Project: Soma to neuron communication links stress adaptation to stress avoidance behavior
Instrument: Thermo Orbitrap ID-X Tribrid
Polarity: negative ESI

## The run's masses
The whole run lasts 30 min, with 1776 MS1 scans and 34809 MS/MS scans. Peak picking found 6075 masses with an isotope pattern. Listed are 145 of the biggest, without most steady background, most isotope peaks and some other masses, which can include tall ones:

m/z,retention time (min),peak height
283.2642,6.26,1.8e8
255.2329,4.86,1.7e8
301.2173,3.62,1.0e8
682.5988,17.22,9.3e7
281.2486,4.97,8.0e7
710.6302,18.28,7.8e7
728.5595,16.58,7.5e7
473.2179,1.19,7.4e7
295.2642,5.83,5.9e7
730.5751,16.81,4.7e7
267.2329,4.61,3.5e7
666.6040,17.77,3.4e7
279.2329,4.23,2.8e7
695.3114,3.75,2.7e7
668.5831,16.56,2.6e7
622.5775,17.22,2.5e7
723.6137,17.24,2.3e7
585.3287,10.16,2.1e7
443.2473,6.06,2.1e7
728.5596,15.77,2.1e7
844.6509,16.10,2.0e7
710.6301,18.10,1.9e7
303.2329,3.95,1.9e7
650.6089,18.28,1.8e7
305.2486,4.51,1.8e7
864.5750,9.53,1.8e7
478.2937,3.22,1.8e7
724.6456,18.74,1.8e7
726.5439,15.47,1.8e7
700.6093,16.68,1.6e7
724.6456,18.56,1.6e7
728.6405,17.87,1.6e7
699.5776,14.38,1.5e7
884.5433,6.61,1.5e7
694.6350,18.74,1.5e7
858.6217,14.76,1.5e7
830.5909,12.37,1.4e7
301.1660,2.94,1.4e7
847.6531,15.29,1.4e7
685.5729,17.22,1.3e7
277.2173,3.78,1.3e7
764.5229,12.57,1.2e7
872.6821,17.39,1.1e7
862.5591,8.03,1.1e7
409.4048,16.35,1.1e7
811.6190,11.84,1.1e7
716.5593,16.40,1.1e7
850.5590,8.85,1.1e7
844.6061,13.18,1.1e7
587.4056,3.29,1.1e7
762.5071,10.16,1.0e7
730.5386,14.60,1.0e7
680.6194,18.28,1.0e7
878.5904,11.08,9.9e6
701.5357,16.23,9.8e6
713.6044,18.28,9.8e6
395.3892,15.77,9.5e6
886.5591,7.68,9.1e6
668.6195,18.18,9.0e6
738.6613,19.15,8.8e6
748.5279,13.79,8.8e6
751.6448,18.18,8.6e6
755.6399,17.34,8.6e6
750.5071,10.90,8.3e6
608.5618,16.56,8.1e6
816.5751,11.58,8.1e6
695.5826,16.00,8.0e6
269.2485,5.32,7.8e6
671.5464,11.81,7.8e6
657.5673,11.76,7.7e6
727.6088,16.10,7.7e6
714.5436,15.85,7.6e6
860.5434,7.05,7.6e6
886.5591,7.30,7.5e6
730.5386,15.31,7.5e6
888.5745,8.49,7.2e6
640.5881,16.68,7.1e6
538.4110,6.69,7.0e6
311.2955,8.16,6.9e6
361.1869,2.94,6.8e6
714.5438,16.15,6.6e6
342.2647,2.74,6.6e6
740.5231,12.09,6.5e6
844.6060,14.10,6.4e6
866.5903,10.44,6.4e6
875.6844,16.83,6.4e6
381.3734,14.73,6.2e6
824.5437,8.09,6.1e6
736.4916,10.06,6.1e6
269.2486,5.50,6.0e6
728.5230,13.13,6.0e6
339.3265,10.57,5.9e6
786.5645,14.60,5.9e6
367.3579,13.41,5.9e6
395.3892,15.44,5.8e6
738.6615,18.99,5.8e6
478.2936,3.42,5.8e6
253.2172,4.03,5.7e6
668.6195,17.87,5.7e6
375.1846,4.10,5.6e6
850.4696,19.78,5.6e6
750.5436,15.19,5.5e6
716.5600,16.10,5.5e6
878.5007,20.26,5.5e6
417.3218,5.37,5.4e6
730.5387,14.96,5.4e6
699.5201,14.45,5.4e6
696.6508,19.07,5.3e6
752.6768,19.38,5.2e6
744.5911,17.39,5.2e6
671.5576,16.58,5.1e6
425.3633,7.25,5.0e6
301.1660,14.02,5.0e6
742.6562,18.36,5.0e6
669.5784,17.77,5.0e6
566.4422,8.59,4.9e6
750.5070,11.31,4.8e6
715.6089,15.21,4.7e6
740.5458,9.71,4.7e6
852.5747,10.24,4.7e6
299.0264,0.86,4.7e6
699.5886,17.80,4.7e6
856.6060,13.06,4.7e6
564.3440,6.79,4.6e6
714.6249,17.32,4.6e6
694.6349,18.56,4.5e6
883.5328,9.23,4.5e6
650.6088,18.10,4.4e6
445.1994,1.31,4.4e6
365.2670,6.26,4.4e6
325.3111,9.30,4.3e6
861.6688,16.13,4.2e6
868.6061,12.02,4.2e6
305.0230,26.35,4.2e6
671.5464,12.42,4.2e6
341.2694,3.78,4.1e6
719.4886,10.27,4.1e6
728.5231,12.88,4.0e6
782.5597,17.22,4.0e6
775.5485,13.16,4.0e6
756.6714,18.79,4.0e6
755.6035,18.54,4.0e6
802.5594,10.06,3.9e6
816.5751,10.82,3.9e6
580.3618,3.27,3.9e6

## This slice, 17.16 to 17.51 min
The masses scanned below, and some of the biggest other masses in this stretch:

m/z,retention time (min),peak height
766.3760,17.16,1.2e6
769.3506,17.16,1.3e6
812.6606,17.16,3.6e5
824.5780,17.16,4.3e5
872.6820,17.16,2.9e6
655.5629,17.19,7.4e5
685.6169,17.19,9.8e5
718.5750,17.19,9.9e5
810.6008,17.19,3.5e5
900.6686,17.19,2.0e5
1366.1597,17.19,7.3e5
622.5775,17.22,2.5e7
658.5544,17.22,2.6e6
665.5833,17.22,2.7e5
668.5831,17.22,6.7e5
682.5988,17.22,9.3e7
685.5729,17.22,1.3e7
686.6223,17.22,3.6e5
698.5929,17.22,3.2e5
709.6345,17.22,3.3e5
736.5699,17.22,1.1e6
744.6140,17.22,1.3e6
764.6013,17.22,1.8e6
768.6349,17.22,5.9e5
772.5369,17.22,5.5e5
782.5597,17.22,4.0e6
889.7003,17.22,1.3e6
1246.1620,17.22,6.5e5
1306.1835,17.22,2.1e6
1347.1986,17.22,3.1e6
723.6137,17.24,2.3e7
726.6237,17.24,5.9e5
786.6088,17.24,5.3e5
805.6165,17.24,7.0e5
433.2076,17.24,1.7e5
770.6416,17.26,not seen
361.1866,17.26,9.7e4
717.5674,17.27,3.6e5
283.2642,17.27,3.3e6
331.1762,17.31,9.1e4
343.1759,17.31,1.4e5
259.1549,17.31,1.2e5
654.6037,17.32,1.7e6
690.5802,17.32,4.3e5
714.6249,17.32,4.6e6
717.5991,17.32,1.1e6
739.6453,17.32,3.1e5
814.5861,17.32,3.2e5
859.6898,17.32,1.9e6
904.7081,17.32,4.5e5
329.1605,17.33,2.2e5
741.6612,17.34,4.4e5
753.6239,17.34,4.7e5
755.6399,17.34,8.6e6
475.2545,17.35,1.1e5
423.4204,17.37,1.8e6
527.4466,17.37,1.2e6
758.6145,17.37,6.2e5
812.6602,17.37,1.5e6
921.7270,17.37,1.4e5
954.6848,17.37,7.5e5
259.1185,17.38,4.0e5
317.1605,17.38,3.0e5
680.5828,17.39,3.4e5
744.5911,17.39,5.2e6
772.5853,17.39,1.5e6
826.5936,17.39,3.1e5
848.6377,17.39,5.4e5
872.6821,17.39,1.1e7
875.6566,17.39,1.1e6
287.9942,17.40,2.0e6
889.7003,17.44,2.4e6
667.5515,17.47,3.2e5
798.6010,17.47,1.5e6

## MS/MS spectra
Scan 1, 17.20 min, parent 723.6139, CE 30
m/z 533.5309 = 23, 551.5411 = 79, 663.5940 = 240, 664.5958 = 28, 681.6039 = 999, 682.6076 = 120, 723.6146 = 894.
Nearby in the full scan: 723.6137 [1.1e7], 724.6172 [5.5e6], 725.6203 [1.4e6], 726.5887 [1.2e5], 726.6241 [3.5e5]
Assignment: Composition C44H83O7-; not identified further.
Peaks: 551.5411: C36H71O3- (loss of C8H12O4); 663.5940: C42H79O5- (loss of C2H4O2); 681.6039: C42H81O6- (loss of C2H2O); 723.6146: precursor

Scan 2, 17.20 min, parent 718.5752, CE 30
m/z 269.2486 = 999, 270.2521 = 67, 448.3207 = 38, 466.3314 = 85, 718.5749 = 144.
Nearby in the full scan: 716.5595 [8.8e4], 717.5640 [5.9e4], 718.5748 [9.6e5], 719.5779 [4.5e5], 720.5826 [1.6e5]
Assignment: Composition C40H81NO7P-; not identified further.
Peaks: 269.2486: C17H33O2-; 466.3314: C23H49NO6P-; 718.5749: precursor

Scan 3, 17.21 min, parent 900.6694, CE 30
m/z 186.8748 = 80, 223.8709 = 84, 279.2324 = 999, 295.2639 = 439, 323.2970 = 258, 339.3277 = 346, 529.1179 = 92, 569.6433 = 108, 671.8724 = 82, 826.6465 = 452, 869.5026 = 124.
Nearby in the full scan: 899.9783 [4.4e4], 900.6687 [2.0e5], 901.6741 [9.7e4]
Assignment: Composition C50H95NO10P-; not identified further.
Peaks: 279.2324: C18H31O2-; 295.2639: C19H35O2-; 339.3277: C22H43O2-; 826.6465: C48H91O8P-•

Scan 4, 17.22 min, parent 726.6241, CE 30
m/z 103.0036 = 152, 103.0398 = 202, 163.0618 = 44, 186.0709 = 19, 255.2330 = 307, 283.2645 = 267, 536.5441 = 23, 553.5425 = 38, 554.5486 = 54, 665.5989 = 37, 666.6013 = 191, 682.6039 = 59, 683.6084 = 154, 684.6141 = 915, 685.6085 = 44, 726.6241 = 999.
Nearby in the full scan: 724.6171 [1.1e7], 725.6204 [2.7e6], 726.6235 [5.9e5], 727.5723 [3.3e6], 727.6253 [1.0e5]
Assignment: Ion formula probably C43H84NO7-. Another ion of the same compound would help confirm this.
Peaks: 103.0036: C3H3O4-; 103.0398: C4H7O3-; 163.0618: C6H11O5-; 255.2330: C16H31O2-; 283.2645: C18H35O2-; 684.6141: C41H82NO6- (loss of C2H2O); 726.6241: precursor

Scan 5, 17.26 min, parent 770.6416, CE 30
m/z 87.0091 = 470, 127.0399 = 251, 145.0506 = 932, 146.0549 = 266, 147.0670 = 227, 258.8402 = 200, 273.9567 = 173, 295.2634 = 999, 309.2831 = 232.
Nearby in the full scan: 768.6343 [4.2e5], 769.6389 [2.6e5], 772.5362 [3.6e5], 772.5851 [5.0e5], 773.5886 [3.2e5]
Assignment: No confident formula. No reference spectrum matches.

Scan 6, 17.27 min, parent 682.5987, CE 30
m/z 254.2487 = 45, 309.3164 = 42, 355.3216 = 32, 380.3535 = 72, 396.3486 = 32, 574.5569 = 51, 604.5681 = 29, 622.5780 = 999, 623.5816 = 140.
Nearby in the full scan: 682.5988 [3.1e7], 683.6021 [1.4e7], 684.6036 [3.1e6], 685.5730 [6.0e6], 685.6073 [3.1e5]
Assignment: Composition C41H80NO6-; not identified further.
Peaks: 254.2487: C16H32NO-; 309.3164: C21H41O-; 380.3535: C24H46NO2-; 574.5569: C38H72NO2- (loss of C3H8O4); 622.5780: C39H76NO4- (loss of C2H4O2)

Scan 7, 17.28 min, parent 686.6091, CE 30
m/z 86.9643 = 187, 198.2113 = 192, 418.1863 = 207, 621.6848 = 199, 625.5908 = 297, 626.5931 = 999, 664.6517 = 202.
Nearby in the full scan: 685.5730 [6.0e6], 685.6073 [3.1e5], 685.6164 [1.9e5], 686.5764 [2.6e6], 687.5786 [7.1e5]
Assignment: Reads as inorganic or metal-containing ion.

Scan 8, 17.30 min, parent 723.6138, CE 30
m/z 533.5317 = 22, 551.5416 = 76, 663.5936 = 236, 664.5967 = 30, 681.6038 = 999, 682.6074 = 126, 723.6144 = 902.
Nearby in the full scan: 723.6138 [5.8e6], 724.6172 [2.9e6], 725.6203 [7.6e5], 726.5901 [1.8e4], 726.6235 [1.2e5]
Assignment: Composition C44H83O7-; not identified further.
Peaks: 551.5416: C36H71O3- (loss of C8H12O4); 663.5936: C42H79O5- (loss of C2H4O2); 681.6038: C42H81O6- (loss of C2H2O); 723.6144: precursor

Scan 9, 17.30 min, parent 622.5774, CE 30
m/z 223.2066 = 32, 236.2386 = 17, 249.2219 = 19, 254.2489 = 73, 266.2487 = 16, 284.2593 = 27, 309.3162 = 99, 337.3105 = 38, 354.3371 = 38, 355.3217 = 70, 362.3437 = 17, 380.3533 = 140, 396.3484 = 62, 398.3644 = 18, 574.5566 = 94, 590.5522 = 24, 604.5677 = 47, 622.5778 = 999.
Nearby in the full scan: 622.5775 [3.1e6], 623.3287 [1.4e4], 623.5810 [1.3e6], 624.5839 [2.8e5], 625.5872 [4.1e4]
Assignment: Comes out with scan 6, and the two masses fit one molecule, C39H77NO4, as [M+CH3COO]- there and [M-H]- here. That would make the ion C39H76NO4-.
Peaks: 223.2066: C15H27O-; 236.2386: C16H30N-; 249.2219: C17H29O-; 254.2489: C16H32NO-; 266.2487: C17H32NO-; 284.2593: C17H34NO2-; 309.3162: C21H41O-; 337.3105: C22H41O2-; 354.3371: C22H44NO2-; 355.3217: C22H43O3-; 362.3437: C24H44NO-; 380.3533: C24H46NO2-; 396.3484: C24H46NO3-; 398.3644: C24H48NO3-; 574.5566: C38H72NO2- (loss of CH4O2); 590.5522: C38H72NO3- (loss of CH4O); 604.5677: C39H74NO3- (loss of H2O); 622.5778: precursor

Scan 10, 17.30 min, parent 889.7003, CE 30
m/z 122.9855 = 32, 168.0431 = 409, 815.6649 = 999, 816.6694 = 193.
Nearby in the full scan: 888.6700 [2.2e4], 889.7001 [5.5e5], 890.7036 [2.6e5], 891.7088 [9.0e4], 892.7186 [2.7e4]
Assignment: [M+CH3COO]- of SM 42:1;O3, C47H95N2O7P.
Peaks: 168.0431: C4H11NO4P-; 815.6649: C46H92N2O7P- (loss of C3H6O2)

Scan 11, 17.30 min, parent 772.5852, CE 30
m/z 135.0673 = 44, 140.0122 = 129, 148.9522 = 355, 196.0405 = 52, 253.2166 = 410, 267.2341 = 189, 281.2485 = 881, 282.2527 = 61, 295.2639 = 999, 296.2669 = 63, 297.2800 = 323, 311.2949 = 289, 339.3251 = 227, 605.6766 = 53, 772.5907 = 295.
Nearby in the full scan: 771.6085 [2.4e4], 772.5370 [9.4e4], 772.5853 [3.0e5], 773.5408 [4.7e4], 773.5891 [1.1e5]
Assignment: phosphatidylethanolamine; PE 38:1; C43H84NO8P; [M-H]-.
Peaks: 135.0673: C5H11O4-; 140.0122: C2H7NO4P-; 148.9522: C2NO5P-•; 253.2166: C16H29O2-; 281.2485: C18H33O2-; 295.2639: C19H35O2-; 297.2800: C19H37O2-; 311.2949: C20H39O2-; 772.5907: precursor

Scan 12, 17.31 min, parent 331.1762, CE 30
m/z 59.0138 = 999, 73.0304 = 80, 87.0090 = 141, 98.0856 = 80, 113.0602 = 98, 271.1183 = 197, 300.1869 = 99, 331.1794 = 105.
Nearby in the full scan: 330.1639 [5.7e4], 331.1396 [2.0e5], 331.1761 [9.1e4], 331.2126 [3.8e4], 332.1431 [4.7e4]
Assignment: Composition C16H27O7-; not identified further.
Peaks: 59.0138: C2H3O2-; 73.0304: C3H5O2-; 87.0090: C3H3O3-; 113.0602: C6H9O2-; 271.1183: C13H19O6- (loss of C3H8O); 331.1794: precursor

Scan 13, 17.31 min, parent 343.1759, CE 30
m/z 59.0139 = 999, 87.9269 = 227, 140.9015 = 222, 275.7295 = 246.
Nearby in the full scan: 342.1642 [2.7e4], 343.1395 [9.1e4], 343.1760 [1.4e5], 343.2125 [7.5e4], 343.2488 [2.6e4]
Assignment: Composition C17H27O7-; not identified further.
Peaks: 59.0139: C2H3O2-

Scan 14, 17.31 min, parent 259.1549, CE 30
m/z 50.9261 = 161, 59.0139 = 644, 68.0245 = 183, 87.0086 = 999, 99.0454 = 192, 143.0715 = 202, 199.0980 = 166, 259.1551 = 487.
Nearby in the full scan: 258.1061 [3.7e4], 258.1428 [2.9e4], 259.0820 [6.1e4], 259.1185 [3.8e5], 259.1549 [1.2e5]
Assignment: Composition C13H23O5-; not identified further.
Peaks: 59.0139: C2H3O2-; 87.0086: C3H3O3- (loss of C10H20O2); 99.0454: C5H7O2- (loss of C8H16O3); 143.0715: C7H11O3- (loss of C6H12O2); 199.0980: C10H15O4- (loss of C3H8O); 259.1551: precursor

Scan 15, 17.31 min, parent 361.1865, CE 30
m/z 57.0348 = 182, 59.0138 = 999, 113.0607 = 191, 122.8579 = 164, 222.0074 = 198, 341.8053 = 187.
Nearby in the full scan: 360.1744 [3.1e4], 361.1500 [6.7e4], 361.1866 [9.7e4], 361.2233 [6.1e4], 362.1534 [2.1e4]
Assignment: Composition C17H29O8-; not identified further.
Peaks: 57.0348: C3H5O-; 59.0138: C2H3O2-; 113.0607: C6H9O2-

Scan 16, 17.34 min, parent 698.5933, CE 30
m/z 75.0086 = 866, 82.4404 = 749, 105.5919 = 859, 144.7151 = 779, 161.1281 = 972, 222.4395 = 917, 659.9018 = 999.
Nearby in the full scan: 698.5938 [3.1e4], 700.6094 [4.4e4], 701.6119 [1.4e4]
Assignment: Composition C41H80NO7-; not identified further. Another ion of the same compound would help confirm this. Some main peaks are unassigned, so the spectrum may be mixed.

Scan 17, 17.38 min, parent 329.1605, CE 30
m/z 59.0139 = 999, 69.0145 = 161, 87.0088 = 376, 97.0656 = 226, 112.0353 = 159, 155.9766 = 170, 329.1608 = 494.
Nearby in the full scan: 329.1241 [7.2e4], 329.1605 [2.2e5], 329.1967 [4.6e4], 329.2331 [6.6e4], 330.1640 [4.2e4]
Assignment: Ion formula probably C16H25O7-.
Peaks: 59.0139: C2H3O2-; 87.0088: C3H3O3-; 97.0656: C6H9O-; 329.1608: precursor

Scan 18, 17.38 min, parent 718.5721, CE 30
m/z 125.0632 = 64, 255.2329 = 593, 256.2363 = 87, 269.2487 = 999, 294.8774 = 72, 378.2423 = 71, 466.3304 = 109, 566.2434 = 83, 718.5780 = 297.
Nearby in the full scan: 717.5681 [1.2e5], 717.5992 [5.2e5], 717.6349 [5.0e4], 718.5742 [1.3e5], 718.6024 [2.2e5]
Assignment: Ion formula probably C40H81NO7P-. The spectrum may be mixed.
Peaks: 255.2329: C16H31O2-; 269.2487: C17H33O2-; 378.2423: C18H37NO5P-; 466.3304: C23H49NO6P-; 718.5780: precursor

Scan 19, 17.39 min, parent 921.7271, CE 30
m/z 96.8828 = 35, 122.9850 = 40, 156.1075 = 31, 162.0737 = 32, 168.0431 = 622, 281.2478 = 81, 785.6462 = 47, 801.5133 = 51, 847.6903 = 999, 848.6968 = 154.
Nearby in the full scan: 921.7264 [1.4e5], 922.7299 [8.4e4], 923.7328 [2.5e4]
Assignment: Tentatively the lipid SM 43:0;O4 (C48H99N2O8P, [M+CH3COO]-).
Peaks: 122.9850: C2H4O4P-; 168.0431: C4H11NO4P-; 281.2478: C18H33O2-; 847.6903: C47H96N2O8P- (loss of C3H6O2)

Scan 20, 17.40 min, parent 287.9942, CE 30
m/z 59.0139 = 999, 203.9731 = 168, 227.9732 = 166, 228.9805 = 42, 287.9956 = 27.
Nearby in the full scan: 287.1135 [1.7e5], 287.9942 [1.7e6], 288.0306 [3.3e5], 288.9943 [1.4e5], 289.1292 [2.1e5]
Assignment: Neutral losses: C2H4O2 to 227.9732. Tentative formulas, best first: C8H8N3O5P2-, score 0.58. If right, neutral C8H9N3O5P2, [M-H]-. If C8H8N3O5P2-: peaks explained: 227.9732 C6H4N3O3P2-, 203.9731 C4H4N3O3P2-, 59.0139 C2H3O2-. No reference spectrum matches.

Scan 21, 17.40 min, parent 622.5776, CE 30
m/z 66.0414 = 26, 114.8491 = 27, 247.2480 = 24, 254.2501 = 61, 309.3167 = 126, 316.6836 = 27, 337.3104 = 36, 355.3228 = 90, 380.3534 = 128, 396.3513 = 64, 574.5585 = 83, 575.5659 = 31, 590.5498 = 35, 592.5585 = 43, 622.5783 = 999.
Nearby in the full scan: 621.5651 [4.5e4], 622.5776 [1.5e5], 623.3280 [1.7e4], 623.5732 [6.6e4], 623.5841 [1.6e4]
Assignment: Comes out with scan 6, and together they fit one molecule, C39H77NO4, as [M+CH3COO]- there and [M-H]- here. The ion is then C39H76NO4-.
Peaks: 309.3167: C21H41O-; 337.3104: C22H41O2-; 380.3534: C24H46NO2-; 574.5585: C38H72NO2- (loss of CH4O2); 622.5783: precursor

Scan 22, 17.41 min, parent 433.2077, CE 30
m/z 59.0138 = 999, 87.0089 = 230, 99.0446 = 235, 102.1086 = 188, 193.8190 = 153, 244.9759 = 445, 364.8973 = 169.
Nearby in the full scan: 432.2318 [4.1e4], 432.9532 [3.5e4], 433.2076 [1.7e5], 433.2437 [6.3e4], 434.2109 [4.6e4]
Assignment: Ion formula probably C20H33O10-. This scan alone may not settle the call.
Peaks: 59.0138: C2H3O2-; 87.0089: C3H3O3-; 99.0446: C5H7O2-

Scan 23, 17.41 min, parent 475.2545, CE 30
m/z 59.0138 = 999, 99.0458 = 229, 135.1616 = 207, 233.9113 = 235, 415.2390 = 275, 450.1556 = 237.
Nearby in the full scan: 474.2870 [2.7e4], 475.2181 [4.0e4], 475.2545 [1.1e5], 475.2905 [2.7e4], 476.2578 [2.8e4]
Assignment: Ion formula probably C23H39O10-. This scan alone may not settle the call.
Peaks: 59.0138: C2H3O2-; 99.0458: C5H7O2-

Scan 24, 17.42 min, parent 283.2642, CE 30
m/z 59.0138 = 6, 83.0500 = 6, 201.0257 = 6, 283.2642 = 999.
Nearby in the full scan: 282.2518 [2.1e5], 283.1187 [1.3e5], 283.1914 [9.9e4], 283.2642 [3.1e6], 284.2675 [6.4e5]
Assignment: Composition C18H35O2-; not identified further.
Peaks: 59.0138: C2H3O2-; 83.0500: C5H7O-; 283.2642: precursor

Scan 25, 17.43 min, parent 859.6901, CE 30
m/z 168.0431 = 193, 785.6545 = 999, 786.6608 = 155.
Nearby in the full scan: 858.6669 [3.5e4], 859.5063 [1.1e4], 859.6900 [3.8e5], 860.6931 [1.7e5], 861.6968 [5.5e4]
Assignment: [M+CH3COO]- of SM 41:1;O2, C46H93N2O6P.
Peaks: 168.0431: C4H11NO4P-; 785.6545: C45H90N2O6P- (loss of C3H6O2)

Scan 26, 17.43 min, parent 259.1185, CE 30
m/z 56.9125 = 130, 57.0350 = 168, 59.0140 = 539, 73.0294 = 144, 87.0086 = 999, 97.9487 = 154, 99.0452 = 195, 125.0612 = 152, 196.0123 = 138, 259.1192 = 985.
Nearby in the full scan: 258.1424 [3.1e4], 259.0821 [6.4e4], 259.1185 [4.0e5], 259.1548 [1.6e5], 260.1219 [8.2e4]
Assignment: Composition C12H19O6-; not identified further.
Peaks: 57.0350: C3H5O-; 59.0140: C2H3O2-; 73.0294: C3H5O2- (loss of C9H14O4); 87.0086: C3H3O3- (loss of C9H16O3); 99.0452: C5H7O2- (loss of C7H12O4); 125.0612: C7H9O2- (loss of C5H10O4); 259.1192: precursor

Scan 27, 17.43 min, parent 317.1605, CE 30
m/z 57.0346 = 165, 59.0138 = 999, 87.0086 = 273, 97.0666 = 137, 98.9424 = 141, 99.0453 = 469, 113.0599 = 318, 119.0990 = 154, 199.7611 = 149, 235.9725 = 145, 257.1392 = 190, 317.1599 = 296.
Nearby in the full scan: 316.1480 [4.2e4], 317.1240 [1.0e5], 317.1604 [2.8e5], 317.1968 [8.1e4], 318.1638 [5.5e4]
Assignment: Composition C15H25O7-; not identified further.
Peaks: 57.0346: C3H5O-; 59.0138: C2H3O2-; 87.0086: C3H3O3-; 97.0666: C6H9O-; 99.0453: C5H7O2-; 113.0599: C6H9O2-; 257.1392: C13H21O5- (loss of C2H4O2); 317.1599: precursor

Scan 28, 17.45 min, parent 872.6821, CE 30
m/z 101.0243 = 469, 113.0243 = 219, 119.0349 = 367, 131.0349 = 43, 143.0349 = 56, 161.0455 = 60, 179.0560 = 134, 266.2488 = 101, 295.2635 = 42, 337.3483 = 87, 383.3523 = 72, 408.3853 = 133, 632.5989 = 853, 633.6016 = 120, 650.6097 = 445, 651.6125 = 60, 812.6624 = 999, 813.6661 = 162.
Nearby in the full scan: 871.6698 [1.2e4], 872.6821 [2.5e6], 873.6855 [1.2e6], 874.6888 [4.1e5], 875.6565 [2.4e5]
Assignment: Likely formula C47H91NO9 ([M+CH3COO]-, ion C49H94NO11-). Likely class: Sphingolipids.
Peaks: 101.0243: C4H5O3-; 113.0243: C5H5O3-; 119.0349: C4H7O4-; 131.0349: C5H7O4-; 143.0349: C6H7O4-; 161.0455: C6H9O5-; 179.0560: C6H11O6-; 266.2488: C17H32NO-; 295.2635: C19H35O2-; 337.3483: C23H45O-; 383.3523: C24H47O3-; 408.3853: C26H50NO2-; 632.5989: C41H78NO3-; 650.6097: C41H80NO4-; 812.6624: C47H90NO9- (loss of C2H4O2)

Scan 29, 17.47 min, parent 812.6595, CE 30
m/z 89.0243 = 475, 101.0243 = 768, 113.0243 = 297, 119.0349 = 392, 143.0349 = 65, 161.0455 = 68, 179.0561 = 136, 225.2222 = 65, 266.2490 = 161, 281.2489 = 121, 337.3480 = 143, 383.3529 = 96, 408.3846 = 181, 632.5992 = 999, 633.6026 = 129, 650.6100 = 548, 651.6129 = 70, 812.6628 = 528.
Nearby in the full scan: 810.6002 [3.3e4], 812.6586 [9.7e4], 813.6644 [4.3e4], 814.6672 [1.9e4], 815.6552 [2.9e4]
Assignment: Elutes with scan 28, and the two masses fit one molecule, C47H91NO9, as [M+CH3COO]- there and [M-H]- here. [M-H]- of HexCer 41:1;O3, C47H91NO9.
Peaks: 89.0243: C3H5O3-; 101.0243: C4H5O3-; 113.0243: C5H5O3-; 119.0349: C4H7O4-; 143.0349: C6H7O4-; 161.0455: C6H9O5-; 179.0561: C6H11O6-; 225.2222: C15H29O-; 266.2490: C17H32NO-; 281.2489: C18H33O2-; 337.3480: C23H45O-; 383.3529: C24H47O3-; 408.3846: C26H50NO2-; 632.5992: C41H78NO3- (loss of C6H12O6); 650.6100: C41H80NO4- (loss of C6H10O5); 812.6628: precursor

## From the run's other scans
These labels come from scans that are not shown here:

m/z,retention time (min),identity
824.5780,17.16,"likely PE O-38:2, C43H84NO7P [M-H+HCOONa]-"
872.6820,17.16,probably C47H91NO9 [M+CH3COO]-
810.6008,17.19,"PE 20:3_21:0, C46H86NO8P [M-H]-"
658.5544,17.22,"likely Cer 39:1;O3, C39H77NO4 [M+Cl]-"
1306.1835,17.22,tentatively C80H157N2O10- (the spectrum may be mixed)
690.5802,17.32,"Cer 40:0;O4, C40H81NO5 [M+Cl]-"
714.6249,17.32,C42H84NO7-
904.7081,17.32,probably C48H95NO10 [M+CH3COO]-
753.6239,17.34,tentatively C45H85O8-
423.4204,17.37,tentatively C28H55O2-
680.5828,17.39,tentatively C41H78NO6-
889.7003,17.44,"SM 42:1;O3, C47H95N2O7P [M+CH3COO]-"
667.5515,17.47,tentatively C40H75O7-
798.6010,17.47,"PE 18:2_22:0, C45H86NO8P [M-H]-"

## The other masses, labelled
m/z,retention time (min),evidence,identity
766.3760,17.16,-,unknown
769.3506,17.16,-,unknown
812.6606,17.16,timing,probably [M-H]- of the molecule that gives 872.6820 (C47H91NO9)
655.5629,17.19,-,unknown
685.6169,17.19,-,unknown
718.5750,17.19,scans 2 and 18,C40H81NO7P-
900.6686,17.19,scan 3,C50H95NO10P-
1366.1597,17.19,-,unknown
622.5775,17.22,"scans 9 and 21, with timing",probably [M-H]- of the molecule that gives 658.5544 (likely Cer 39:1;O3)
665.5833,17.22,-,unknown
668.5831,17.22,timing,probably [M+HCOO]- of the molecule that gives 658.5544 (likely Cer 39:1;O3)
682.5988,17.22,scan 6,C41H80NO6-
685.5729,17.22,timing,probably [M+NO3]- of the molecule that gives 658.5544 (likely Cer 39:1;O3)
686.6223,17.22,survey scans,probably an isotope peak of 682.5988
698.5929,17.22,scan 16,probably C41H80NO7- (the spectrum may be mixed)
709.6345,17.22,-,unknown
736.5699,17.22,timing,probably [M+CF3COO]- of the molecule that gives 658.5544 (likely Cer 39:1;O3)
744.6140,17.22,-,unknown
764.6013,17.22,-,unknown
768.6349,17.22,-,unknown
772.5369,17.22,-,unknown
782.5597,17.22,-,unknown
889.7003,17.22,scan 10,"SM 42:1;O3, C47H95N2O7P [M+CH3COO]-"
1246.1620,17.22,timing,probably [2M-H]- of the molecule that gives 658.5544 (likely Cer 39:1;O3)
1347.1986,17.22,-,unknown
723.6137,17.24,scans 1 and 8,"C44H83O7-, which with 786.6088 and 805.6165 fits [M-H]- of C44H84O7"
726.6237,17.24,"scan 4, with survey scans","probably an isotope peak of 723.6137, and not the ion that its scan alone suggests"
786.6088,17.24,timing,probably [M+NO3]- of the molecule that gives 723.6137 (C44H84O7)
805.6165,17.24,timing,probably [M-H+CH3COONa]- of the molecule that gives 723.6137 (C44H84O7)
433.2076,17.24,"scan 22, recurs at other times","tentatively C20H33O10- (perhaps background, or a peak's tail)"
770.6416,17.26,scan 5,unknown
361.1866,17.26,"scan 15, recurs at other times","C17H29O8- (perhaps background, or a peak's tail)"
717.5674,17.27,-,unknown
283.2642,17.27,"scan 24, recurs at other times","C18H35O2- (perhaps background, or a peak's tail)"
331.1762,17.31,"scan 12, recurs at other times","C16H27O7- (perhaps background, or a peak's tail)"
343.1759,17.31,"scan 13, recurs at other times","C17H27O7- (perhaps background, or a peak's tail)"
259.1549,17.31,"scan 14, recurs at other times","C13H23O5- (perhaps background, or a peak's tail)"
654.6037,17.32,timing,probably [M-H]- of the molecule that gives 690.5802 (Cer 40:0;O4)
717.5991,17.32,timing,probably [M+NO3]- of the molecule that gives 690.5802 (Cer 40:0;O4)
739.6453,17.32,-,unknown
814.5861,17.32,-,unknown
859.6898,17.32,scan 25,"SM 41:1;O2, C46H93N2O6P [M+CH3COO]-"
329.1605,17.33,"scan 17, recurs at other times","tentatively C16H25O7- (perhaps background, or a peak's tail)"
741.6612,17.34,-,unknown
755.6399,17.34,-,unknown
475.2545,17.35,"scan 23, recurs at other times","tentatively C23H39O10- (perhaps background, or a peak's tail)"
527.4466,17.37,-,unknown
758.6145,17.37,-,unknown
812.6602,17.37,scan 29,"HexCer 41:1;O3, C47H91NO9 [M-H]-"
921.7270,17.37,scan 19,"tentatively SM 43:0;O4, C48H99N2O8P [M+CH3COO]-"
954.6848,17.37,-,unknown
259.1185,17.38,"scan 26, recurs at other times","C12H19O6- (perhaps background, or a peak's tail)"
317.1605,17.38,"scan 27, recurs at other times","C15H25O7- (perhaps background, or a peak's tail)"
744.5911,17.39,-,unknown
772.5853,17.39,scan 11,"PE 38:1, C43H84NO8P [M-H]-"
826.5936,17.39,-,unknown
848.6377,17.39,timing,probably [M+Cl]- of the molecule that gives 812.6602 (HexCer 41:1;O3)
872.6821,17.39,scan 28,probably C47H91NO9 [M+CH3COO]-
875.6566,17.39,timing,probably [M+NO3]- of the molecule that gives 812.6602 (HexCer 41:1;O3)
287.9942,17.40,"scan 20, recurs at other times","unknown (perhaps background, or a peak's tail)"

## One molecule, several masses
- At 17.16 min, 2 masses probably come from one molecule, C47H91NO9: 872.6820 [M+CH3COO]- and 812.6606 [M-H]-.
- At 17.22 min, 6 masses probably come from one molecule, likely Cer 39:1;O3 (C39H77NO4): 658.5544 [M+Cl]-, 622.5775 [M-H]-, 668.5831 [M+HCOO]-, 685.5729 [M+NO3]-, 736.5699 [M+CF3COO]- and 1246.1620 [2M-H]-.
- At 17.24 min, 3 masses probably come from one molecule, C44H84O7: 723.6137 [M-H]-, 786.6088 [M+NO3]- and 805.6165 [M-H+CH3COONa]-.
- At 17.32 min, 3 masses probably come from one molecule, Cer 40:0;O4 (C40H81NO5): 690.5802 [M+Cl]-, 654.6037 [M-H]- and 717.5991 [M+NO3]-.
- At 17.37 min, 3 masses probably come from one molecule, HexCer 41:1;O3 (C47H91NO9): 812.6602 [M-H]-, 848.6377 [M+Cl]- and 875.6566 [M+NO3]-.